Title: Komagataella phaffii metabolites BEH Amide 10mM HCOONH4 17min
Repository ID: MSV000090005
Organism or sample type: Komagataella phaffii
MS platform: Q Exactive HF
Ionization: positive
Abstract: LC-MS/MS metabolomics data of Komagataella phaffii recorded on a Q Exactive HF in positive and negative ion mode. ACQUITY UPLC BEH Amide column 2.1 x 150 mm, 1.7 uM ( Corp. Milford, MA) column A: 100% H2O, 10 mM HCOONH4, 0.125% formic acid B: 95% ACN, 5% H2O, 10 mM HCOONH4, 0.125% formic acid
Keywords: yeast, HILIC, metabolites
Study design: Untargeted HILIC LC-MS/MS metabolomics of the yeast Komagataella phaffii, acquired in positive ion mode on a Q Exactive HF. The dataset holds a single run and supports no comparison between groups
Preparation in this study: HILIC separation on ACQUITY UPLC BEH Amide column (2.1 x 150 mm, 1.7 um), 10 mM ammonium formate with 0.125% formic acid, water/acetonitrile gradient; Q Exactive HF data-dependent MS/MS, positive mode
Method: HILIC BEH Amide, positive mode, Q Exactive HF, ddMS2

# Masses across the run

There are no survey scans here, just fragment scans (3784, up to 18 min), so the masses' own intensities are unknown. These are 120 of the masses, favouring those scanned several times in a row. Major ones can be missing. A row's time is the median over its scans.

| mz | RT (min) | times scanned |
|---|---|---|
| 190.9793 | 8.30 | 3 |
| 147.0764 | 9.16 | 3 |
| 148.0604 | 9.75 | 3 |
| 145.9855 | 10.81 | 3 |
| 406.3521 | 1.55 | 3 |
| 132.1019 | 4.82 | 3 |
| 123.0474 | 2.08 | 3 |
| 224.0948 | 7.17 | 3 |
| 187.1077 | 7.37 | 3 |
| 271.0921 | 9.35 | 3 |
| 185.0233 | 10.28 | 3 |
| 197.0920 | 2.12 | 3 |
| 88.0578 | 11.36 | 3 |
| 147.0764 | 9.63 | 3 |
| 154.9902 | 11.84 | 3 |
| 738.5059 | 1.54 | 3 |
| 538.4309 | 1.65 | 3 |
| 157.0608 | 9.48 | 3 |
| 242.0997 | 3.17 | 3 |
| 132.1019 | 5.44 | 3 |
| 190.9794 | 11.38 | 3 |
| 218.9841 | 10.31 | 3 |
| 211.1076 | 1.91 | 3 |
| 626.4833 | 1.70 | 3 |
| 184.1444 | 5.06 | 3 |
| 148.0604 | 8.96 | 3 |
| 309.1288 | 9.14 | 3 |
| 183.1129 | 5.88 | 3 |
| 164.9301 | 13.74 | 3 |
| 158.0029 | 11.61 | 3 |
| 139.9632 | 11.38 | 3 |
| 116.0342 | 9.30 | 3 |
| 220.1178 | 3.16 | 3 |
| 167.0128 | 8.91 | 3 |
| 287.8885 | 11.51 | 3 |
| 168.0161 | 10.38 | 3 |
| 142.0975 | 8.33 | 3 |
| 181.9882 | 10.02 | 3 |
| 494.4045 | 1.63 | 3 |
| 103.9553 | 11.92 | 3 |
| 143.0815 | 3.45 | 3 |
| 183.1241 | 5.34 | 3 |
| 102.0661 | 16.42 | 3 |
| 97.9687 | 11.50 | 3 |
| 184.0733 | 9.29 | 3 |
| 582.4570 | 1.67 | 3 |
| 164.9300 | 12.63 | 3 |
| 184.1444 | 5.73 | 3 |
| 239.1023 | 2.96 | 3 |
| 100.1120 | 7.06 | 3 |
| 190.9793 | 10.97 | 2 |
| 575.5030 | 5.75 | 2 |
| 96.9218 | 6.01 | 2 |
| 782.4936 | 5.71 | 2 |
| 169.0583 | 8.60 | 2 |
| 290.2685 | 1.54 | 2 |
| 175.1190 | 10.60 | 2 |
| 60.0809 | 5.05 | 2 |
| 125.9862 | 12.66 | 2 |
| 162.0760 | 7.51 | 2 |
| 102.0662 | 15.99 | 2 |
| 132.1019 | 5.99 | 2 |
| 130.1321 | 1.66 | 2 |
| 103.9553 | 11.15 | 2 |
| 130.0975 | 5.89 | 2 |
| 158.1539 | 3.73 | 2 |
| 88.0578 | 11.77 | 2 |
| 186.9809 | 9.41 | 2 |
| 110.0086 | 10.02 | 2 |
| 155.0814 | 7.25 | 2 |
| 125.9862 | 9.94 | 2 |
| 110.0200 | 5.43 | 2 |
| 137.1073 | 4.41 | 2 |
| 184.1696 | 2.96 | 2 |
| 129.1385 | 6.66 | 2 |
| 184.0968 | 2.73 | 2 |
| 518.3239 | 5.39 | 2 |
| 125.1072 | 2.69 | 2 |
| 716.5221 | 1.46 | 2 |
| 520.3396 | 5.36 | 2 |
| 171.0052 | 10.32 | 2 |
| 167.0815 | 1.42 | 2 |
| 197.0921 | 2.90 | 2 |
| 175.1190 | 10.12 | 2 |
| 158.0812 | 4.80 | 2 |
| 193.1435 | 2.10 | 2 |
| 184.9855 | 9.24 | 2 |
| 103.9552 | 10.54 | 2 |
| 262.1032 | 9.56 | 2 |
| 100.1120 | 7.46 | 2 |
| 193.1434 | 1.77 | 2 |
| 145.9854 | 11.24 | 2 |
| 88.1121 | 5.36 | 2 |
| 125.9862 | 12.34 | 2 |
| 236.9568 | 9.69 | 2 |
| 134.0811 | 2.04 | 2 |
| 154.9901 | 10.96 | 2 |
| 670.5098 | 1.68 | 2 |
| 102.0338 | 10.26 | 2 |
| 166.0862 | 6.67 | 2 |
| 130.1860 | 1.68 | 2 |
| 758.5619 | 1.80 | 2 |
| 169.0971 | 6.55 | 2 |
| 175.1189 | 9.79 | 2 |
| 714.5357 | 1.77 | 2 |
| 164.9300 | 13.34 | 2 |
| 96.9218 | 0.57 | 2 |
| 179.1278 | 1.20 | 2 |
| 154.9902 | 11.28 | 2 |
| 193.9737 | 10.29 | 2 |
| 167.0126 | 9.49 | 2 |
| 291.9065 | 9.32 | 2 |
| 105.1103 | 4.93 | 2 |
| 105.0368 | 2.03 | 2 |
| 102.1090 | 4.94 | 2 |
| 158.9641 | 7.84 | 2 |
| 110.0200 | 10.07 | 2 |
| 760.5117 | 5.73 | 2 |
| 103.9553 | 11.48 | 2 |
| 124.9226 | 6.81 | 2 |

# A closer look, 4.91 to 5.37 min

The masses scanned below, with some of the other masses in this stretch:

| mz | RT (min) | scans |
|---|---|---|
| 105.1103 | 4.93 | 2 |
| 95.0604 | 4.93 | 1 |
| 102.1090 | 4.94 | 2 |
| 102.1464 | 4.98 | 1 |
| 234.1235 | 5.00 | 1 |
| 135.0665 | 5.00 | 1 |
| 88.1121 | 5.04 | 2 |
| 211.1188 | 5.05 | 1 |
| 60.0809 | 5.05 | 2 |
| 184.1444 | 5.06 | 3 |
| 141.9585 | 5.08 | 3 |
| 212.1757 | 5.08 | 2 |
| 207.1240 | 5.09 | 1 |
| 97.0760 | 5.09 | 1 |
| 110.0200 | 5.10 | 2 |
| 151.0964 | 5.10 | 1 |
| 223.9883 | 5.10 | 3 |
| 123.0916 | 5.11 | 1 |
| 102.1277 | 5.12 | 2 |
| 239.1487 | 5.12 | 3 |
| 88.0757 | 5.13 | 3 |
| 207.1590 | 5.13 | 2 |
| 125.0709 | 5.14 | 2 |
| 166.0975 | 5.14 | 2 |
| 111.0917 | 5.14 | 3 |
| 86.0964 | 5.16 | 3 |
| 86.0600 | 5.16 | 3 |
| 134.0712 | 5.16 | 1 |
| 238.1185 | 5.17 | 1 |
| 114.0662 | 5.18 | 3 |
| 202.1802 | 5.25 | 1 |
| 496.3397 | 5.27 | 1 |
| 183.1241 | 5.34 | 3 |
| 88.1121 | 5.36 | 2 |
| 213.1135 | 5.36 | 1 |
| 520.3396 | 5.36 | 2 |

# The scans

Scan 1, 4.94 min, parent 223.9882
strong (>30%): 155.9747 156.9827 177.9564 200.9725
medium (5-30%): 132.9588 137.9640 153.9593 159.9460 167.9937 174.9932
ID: Reads as inorganic or metal-containing ion.

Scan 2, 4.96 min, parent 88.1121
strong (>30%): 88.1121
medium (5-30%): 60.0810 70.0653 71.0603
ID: Composition C5H14N+; not identified further. This scan alone may not settle the call.

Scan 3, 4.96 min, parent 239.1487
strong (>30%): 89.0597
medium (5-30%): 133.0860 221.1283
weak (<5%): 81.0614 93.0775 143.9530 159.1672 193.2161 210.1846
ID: Likely pentaethylene glycol, OCCOCCOCCOCCOCCO (C10H22O6, [M+H]+).
Peak assignments:
- 89.0597 C4H9O2+
- 133.0860 C6H13O3+
Possible structures for C10H22O6 [M+H]+ (probability):
- pentaethylene glycol, OCCOCCOCCOCCOCCO (0.77)
- not listed (0.23)

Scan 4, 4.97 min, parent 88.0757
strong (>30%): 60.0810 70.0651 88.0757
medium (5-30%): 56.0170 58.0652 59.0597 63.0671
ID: Ion C4H10NO+, likely [M+H]+ of C4H9NO; structure open.
Peak assignments:
- 58.0652 C3H8N+ loss of CH2O
- 60.0810 C3H10N+ loss of CO
- 70.0651 C4H8N+ loss of H2O
- 88.0757 C4H10NO+ (precursor)
Possible structures for C4H9NO [M+H]+ (probability):
- Butyramide, CCCC(N)=O (0.14)
- Isobutyramide, CC(C)C(N)=O (0.06)
- Morpholine, C1COCCN1 (0.05)
- 3-ethylaziridin-2-ol, CCC1NC1O (0.04)
- not listed (0.71)

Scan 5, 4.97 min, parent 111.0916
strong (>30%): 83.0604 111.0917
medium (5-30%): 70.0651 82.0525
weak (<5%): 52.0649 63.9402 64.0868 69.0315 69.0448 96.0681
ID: Composition C6H11N2+; not identified further.
Peak assignments:
- 69.0448 C3H5N2+ loss of C3H6
- 70.0651 C4H8N+ loss of C2H3N
- 83.0604 C4H7N2+ loss of C2H4
- 111.0917 C6H11N2+ (precursor)

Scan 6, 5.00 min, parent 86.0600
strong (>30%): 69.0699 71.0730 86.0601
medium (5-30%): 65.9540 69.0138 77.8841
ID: Best ion formula, uncertain: C4H8NO+.

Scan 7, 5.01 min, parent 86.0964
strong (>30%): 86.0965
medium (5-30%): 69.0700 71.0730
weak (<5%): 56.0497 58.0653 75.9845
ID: Composition C5H12N+; not identified further. This scan alone may not settle the call.
Peak assignments:
- 56.0497 C3H6N+ loss of C2H6
- 58.0653 C3H8N+ loss of C2H4
- 69.0700 C5H9+ loss of NH3
- 86.0965 C5H12N+ (precursor)

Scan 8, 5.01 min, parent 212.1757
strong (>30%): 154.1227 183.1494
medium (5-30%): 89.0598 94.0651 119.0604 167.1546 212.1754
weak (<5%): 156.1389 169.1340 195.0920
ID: Best ion formula, uncertain: C11H22N3O+.
Peak assignments:
- 94.0651 C6H8N+
- 154.1227 C9H16NO+ loss of C2H6N2
- 167.1546 C10H19N2+ loss of CH3NO
- 169.1340 C9H17N2O+ loss of C2H5N
- 183.1494 C10H19N2O+ loss of CH3N
- 212.1754 C11H22N3O+ (precursor)

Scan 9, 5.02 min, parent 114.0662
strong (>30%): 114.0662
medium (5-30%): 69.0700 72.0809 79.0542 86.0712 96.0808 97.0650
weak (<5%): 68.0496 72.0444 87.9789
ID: Composition C4H8N3O+; not identified further.

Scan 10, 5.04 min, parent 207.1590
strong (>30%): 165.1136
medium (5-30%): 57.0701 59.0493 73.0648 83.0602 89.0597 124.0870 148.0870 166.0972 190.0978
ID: Ion C10H23O4+, likely [M+H]+ of C10H22O4; structure open.

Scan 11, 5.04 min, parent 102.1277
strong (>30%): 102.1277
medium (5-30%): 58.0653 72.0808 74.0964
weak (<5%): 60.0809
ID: Ion C6H16N+, likely [M+H]+ of C6H15N; structure open. Likely class: Organonitrogen compounds.
Peak assignments:
- 58.0653 C3H8N+ loss of C3H8
- 72.0808 C4H10N+ loss of C2H6
- 74.0964 C4H12N+ loss of C2H4
- 102.1277 C6H16N+ (precursor)
Possible structures for C6H15N [M+H]+ (probability):
- Triethylamine, CCN(CC)CC (0.45)
- not listed (0.55)

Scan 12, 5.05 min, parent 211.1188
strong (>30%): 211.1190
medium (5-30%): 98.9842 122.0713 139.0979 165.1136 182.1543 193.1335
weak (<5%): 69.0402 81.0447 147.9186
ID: Best ion formula, uncertain: C9H15N4O2+.

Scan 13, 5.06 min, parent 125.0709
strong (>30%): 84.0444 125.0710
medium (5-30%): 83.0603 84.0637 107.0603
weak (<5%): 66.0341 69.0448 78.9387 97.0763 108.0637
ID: Composition C6H9N2O+; not identified further.
Peak assignments:
- 83.0603 C4H7N2+ loss of C2H2O
- 84.0444 C4H6NO+ loss of C2H3N
- 107.0603 C6H7N2+ loss of H2O
- 125.0710 C6H9N2O+ (precursor)

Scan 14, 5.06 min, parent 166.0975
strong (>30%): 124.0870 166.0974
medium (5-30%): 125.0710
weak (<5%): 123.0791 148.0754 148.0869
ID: Ion C8H12N3O+, likely [M+H]+ of C8H11N3O; structure open. Likely class: Organonitrogen compounds.
Peak assignments:
- 124.0870 C6H10N3+ loss of C2H2O
- 125.0710 C6H9N2O+ loss of C2H3N
- 166.0974 C8H12N3O+ (precursor)
Possible structures for C8H11N3O [M+H]+ (probability):
- N-(4,6-dimethylpyrimidin-2-yl)acetamide, CC(=O)Nc1nc(C)cc(C)n1 (0.05)
- N-(2,5-dimethylpyrimidin-4-yl)acetamide, CC(=O)Nc1nc(C)ncc1C (in silico) (0.05)
- not listed (0.90)

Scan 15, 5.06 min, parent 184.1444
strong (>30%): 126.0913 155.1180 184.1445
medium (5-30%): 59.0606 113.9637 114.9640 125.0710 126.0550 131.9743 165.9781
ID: Best ion formula, uncertain: C9H18N3O+.
Peak assignments:
- 59.0606 C2H7N2+
- 125.0710 C6H9N2O+ loss of C3H9N
- 126.0913 C7H12NO+ loss of C2H6N2
- 155.1180 C8H15N2O+ loss of CH3N
- 184.1445 C9H18N3O+ (precursor)

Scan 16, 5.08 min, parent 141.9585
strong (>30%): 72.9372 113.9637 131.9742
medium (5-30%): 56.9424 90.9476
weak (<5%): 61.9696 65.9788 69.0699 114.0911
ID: Reads as inorganic or metal-containing ion.

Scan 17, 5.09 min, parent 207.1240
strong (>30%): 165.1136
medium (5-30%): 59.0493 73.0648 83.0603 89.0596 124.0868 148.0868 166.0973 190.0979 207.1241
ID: Composition C10H15N4O+; not identified further.
Peak assignments:
- 59.0493 C3H7O+
- 73.0648 C4H9O+
- 83.0603 C4H7N2+
- 124.0868 C6H10N3+ loss of C4H5NO
- 148.0868 C8H10N3+ loss of C2H5NO
- 165.1136 C8H13N4+ loss of C2H2O
- 166.0973 C8H12N3O+ loss of C2H3N
- 190.0979 C10H12N3O+ loss of NH3
- 207.1241 C10H15N4O+ (precursor)

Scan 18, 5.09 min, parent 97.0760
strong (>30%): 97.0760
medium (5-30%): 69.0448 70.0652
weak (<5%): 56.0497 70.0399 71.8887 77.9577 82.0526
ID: Composition C5H9N2+; not identified further.
Peak assignments:
- 56.0497 C3H6N+ loss of C2H3N
- 69.0448 C3H5N2+ loss of C2H4
- 70.0652 C4H8N+ loss of HCN
- 97.0760 C5H9N2+ (precursor)

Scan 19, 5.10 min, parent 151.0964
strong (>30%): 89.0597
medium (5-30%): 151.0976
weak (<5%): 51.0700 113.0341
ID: Ion C6H15O4+, likely [M+H]+ of C6H14O4; structure open.
Peak assignments:
- 89.0597 C4H9O2+ loss of C2H6O2
- 151.0976 C6H15O4+ (precursor)
Possible structures for C6H14O4 [M+H]+ (probability):
- Triethylene glycol, OCCOCCOCCO (0.49)
- not listed (0.51)

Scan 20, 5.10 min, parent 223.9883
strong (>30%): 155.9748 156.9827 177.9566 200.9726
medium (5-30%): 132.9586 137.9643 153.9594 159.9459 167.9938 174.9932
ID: Reads as inorganic or metal-containing ion.

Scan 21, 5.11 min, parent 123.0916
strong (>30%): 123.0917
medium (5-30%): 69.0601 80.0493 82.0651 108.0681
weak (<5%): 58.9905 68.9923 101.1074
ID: Composition C7H11N2+; not identified further.
Peak assignments:
- 80.0493 C5H6N+ loss of C2H5N
- 82.0651 C5H8N+ loss of C2H3N
- 108.0681 C6H8N2+•
- 123.0917 C7H11N2+ (precursor)

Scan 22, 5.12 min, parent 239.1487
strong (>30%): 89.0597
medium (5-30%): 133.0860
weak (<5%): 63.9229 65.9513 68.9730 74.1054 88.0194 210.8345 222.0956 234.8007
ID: [M+H]+ of C10H22O6; best candidate, uncertain: pentaethylene glycol, OCCOCCOCCOCCOCCO.
Peak assignments:
- 89.0597 C4H9O2+
- 133.0860 C6H13O3+
Possible structures for C10H22O6 [M+H]+ (probability):
- pentaethylene glycol, OCCOCCOCCOCCOCCO (0.69)
- not listed (0.31)

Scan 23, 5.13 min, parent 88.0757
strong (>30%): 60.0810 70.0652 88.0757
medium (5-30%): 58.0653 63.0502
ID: Ion C4H10NO+, likely [M+H]+ of C4H9NO; structure open.
Peak assignments:
- 58.0653 C3H8N+ loss of CH2O
- 60.0810 C3H10N+ loss of CO
- 70.0652 C4H8N+ loss of H2O
- 88.0757 C4H10NO+ (precursor)
Possible structures for C4H9NO [M+H]+ (probability):
- Morpholine, C1COCCN1 (0.36)
- 3-aminobut-3-en-2-ol, C=C(N)C(C)O (0.18)
- 2-(methylamino)cyclopropan-1-ol, CNC1CC1O (0.10)
- 2-(1-Aziridinyl)ethanol, OCCN1CC1 (0.03)
- not listed (0.33)

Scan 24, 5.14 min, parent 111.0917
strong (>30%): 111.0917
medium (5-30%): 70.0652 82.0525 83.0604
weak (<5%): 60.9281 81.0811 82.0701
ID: Composition C6H11N2+; not identified further.
Peak assignments:
- 70.0652 C4H8N+ loss of C2H3N
- 83.0604 C4H7N2+ loss of C2H4
- 111.0917 C6H11N2+ (precursor)

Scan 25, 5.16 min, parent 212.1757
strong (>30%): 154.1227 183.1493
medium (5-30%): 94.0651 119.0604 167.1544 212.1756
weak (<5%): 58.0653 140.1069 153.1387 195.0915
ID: Best ion formula, uncertain: C11H22N3O+.
Peak assignments:
- 58.0653 C3H8N+
- 94.0651 C6H8N+
- 154.1227 C9H16NO+ loss of C2H6N2
- 167.1544 C10H19N2+ loss of CH3NO
- 183.1493 C10H19N2O+ loss of CH3N
- 212.1756 C11H22N3O+ (precursor)

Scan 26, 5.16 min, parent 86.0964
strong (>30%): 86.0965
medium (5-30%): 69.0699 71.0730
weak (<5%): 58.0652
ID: Composition C5H12N+; not identified further.
Peak assignments:
- 58.0652 C3H8N+ loss of C2H4
- 69.0699 C5H9+ loss of NH3
- 86.0965 C5H12N+ (precursor)

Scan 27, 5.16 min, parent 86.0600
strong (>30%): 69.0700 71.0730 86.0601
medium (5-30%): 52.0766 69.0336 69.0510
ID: Best ion formula, uncertain: C4H8NO+.

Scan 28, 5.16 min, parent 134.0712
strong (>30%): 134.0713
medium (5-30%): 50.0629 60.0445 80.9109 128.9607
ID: Best ion formula, uncertain: C7H8N3+.

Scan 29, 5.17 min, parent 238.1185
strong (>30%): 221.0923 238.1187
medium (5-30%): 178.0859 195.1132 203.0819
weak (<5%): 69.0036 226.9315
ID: Composition C11H16N3O3+; not identified further.
Peak assignments:
- 178.0859 C10H12NO2+ loss of CH4N2O
- 195.1132 C10H15N2O2+ loss of HNCO
- 203.0819 C11H11N2O2+ loss of H2O + NH3
- 221.0923 C11H13N2O3+ loss of NH3
- 238.1187 C11H16N3O3+ (precursor)

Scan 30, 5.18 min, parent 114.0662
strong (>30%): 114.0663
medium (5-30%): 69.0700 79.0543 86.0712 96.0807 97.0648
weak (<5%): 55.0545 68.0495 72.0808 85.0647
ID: Composition C4H8N3O+; not identified further. This scan alone may not settle the call.

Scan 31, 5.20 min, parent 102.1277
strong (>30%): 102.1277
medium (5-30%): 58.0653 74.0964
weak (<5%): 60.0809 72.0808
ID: Ion C6H16N+, likely [M+H]+ of C6H15N; structure open. Likely class: Organonitrogen compounds.
Peak assignments:
- 58.0653 C3H8N+ loss of C3H8
- 72.0808 C4H10N+ loss of C2H6
- 74.0964 C4H12N+ loss of C2H4
- 102.1277 C6H16N+ (precursor)
Possible structures for C6H15N [M+H]+ (probability):
- Triethylamine, CCN(CC)CC (0.45)
- not listed (0.55)

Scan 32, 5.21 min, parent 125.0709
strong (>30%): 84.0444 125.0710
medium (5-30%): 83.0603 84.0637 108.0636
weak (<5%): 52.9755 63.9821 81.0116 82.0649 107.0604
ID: Composition C6H9N2O+; not identified further.
Peak assignments:
- 83.0603 C4H7N2+ loss of C2H2O
- 84.0444 C4H6NO+ loss of C2H3N
- 107.0604 C6H7N2+ loss of H2O
- 125.0710 C6H9N2O+ (precursor)

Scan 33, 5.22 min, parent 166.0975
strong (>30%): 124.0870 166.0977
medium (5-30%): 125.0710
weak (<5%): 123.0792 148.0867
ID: Ion C8H12N3O+, likely [M+H]+ of C8H11N3O; structure open. Likely class: Organonitrogen compounds.
Peak assignments:
- 124.0870 C6H10N3+ loss of C2H2O
- 125.0710 C6H9N2O+ loss of C2H3N
- 166.0977 C8H12N3O+ (precursor)
Possible structures for C8H11N3O [M+H]+ (probability):
- N-(4,6-dimethylpyrimidin-2-yl)acetamide, CC(=O)Nc1nc(C)cc(C)n1 (0.05)
- N-(2,5-dimethylpyrimidin-4-yl)acetamide, CC(=O)Nc1nc(C)ncc1C (in silico) (0.05)
- not listed (0.90)

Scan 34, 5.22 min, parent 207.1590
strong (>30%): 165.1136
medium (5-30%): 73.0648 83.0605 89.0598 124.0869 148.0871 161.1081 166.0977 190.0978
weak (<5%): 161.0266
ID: Ion C10H23O4+, likely [M+H]+ of C10H22O4; structure open.

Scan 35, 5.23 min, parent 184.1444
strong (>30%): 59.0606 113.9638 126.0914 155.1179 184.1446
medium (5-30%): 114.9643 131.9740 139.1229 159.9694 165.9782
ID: Best ion formula, uncertain: C9H18N3O+.
Peak assignments:
- 59.0606 C2H7N2+
- 126.0914 C7H12NO+ loss of C2H6N2
- 139.1229 C8H15N2+ loss of CH3NO
- 155.1179 C8H15N2O+ loss of CH3N
- 184.1446 C9H18N3O+ (precursor)

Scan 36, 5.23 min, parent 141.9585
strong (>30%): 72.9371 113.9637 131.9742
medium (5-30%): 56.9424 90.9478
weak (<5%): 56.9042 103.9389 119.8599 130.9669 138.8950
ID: Reads as inorganic or metal-containing ion.

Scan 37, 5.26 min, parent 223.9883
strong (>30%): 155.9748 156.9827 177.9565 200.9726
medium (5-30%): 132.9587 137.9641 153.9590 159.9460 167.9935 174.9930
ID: Reads as inorganic or metal-containing ion.

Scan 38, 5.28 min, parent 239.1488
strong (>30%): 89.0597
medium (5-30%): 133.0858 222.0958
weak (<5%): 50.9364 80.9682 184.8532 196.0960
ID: Likely pentaethylene glycol, OCCOCCOCCOCCOCCO (C10H22O6, [M+H]+).
Peak assignments:
- 89.0597 C4H9O2+
- 133.0858 C6H13O3+
Possible structures for C10H22O6 [M+H]+ (probability):
- pentaethylene glycol, OCCOCCOCCOCCOCCO (0.77)
- not listed (0.23)

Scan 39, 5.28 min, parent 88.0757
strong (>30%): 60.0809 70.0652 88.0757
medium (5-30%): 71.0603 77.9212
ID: Ion C4H10NO+, likely [M+H]+ of C4H9NO; structure open.
Peak assignments:
- 60.0809 C3H10N+ loss of CO
- 70.0652 C4H8N+ loss of H2O
- 88.0757 C4H10NO+ (precursor)
Possible structures for C4H9NO [M+H]+ (probability):
- Morpholine, C1COCCN1 (0.32)
- 2-(1-Aziridinyl)ethanol, OCCN1CC1 (0.09)
- Dimethylacetamide, CC(=O)N(C)C (0.04)
- not listed (0.55)

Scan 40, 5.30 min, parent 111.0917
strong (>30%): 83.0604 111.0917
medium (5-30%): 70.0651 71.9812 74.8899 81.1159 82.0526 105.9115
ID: Composition C6H11N2+; not identified further.
Peak assignments:
- 70.0651 C4H8N+ loss of C2H3N
- 83.0604 C4H7N2+ loss of C2H4
- 111.0917 C6H11N2+ (precursor)

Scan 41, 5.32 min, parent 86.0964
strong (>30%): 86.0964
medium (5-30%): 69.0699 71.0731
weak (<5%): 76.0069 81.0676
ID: Composition C5H12N+; not identified further. Possibly formed in the source.
Peak assignments:
- 69.0699 C5H9+ loss of NH3
- 86.0964 C5H12N+ (precursor)

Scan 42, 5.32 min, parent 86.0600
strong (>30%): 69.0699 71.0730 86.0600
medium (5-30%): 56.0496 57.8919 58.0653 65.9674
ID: Ion C4H8NO+, likely [M+H]+ of C4H7NO; structure open.

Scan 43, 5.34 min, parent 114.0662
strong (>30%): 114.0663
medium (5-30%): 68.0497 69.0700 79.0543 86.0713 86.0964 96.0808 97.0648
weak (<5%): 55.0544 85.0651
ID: Best ion formula, uncertain: C4H8N3O+. The call may need more than this one scan.

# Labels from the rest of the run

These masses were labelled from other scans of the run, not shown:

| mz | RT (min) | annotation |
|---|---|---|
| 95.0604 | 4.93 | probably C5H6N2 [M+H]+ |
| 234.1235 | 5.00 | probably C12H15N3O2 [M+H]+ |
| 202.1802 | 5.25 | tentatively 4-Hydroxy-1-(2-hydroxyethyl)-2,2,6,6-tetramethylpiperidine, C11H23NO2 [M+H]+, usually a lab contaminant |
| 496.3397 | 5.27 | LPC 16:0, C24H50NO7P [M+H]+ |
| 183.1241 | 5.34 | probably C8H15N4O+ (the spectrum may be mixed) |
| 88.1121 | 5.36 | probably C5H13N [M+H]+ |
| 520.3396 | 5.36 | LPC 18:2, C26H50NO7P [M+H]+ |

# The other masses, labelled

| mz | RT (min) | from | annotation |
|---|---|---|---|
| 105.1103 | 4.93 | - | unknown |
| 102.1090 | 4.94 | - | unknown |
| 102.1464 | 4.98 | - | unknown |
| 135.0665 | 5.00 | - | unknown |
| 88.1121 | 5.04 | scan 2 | probably C5H14N+ |
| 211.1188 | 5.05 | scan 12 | tentatively C9H15N4O2+ |
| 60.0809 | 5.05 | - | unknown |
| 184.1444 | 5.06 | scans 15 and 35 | tentatively C9H18N3O+ |
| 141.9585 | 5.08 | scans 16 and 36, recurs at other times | probably an inorganic or metal-containing ion (perhaps background, or a peak's tail) |
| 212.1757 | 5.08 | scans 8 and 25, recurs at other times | tentatively C11H22N3O+ (perhaps background, or a peak's tail) |
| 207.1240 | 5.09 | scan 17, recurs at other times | C10H15N4O+ (perhaps background, or a peak's tail) |
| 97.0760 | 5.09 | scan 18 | C5H9N2+ |
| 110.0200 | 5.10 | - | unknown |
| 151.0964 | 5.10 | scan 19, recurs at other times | probably C6H14O4 [M+H]+ (perhaps background, or a peak's tail) |
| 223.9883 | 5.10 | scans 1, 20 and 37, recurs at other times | probably an inorganic or metal-containing ion (perhaps background, or a peak's tail) |
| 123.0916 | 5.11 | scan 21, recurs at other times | C7H11N2+ (perhaps background, or a peak's tail) |
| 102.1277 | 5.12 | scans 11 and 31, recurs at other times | probably C6H15N [M+H]+ (perhaps background, or a peak's tail) |
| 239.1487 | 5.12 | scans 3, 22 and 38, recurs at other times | likely pentaethylene glycol, C10H22O6 [M+H]+, usually a lab contaminant (perhaps background, or a peak's tail) |
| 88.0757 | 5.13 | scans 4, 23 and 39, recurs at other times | probably C4H9NO [M+H]+ (perhaps background, or a peak's tail) |
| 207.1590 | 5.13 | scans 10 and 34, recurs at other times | probably C10H22O4 [M+H]+ (perhaps background, or a peak's tail) |
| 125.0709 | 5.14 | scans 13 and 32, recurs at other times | C6H9N2O+ (perhaps background, or a peak's tail) |
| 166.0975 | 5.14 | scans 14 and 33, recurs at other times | probably C8H11N3O [M+H]+ (perhaps background, or a peak's tail) |
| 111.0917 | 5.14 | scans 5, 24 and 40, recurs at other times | C6H11N2+ (perhaps background, or a peak's tail) |
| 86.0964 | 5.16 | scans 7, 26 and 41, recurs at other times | probably C5H12N+ (perhaps background, or a peak's tail) |
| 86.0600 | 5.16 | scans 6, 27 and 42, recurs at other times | probably C4H7NO [M+H]+ (perhaps background, or a peak's tail) |
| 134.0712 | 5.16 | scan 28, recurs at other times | tentatively C7H8N3+ (perhaps background, or a peak's tail) |
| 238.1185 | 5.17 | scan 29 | C11H16N3O3+ |
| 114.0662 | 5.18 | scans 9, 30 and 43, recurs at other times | probably C4H8N3O+ (perhaps background, or a peak's tail) |
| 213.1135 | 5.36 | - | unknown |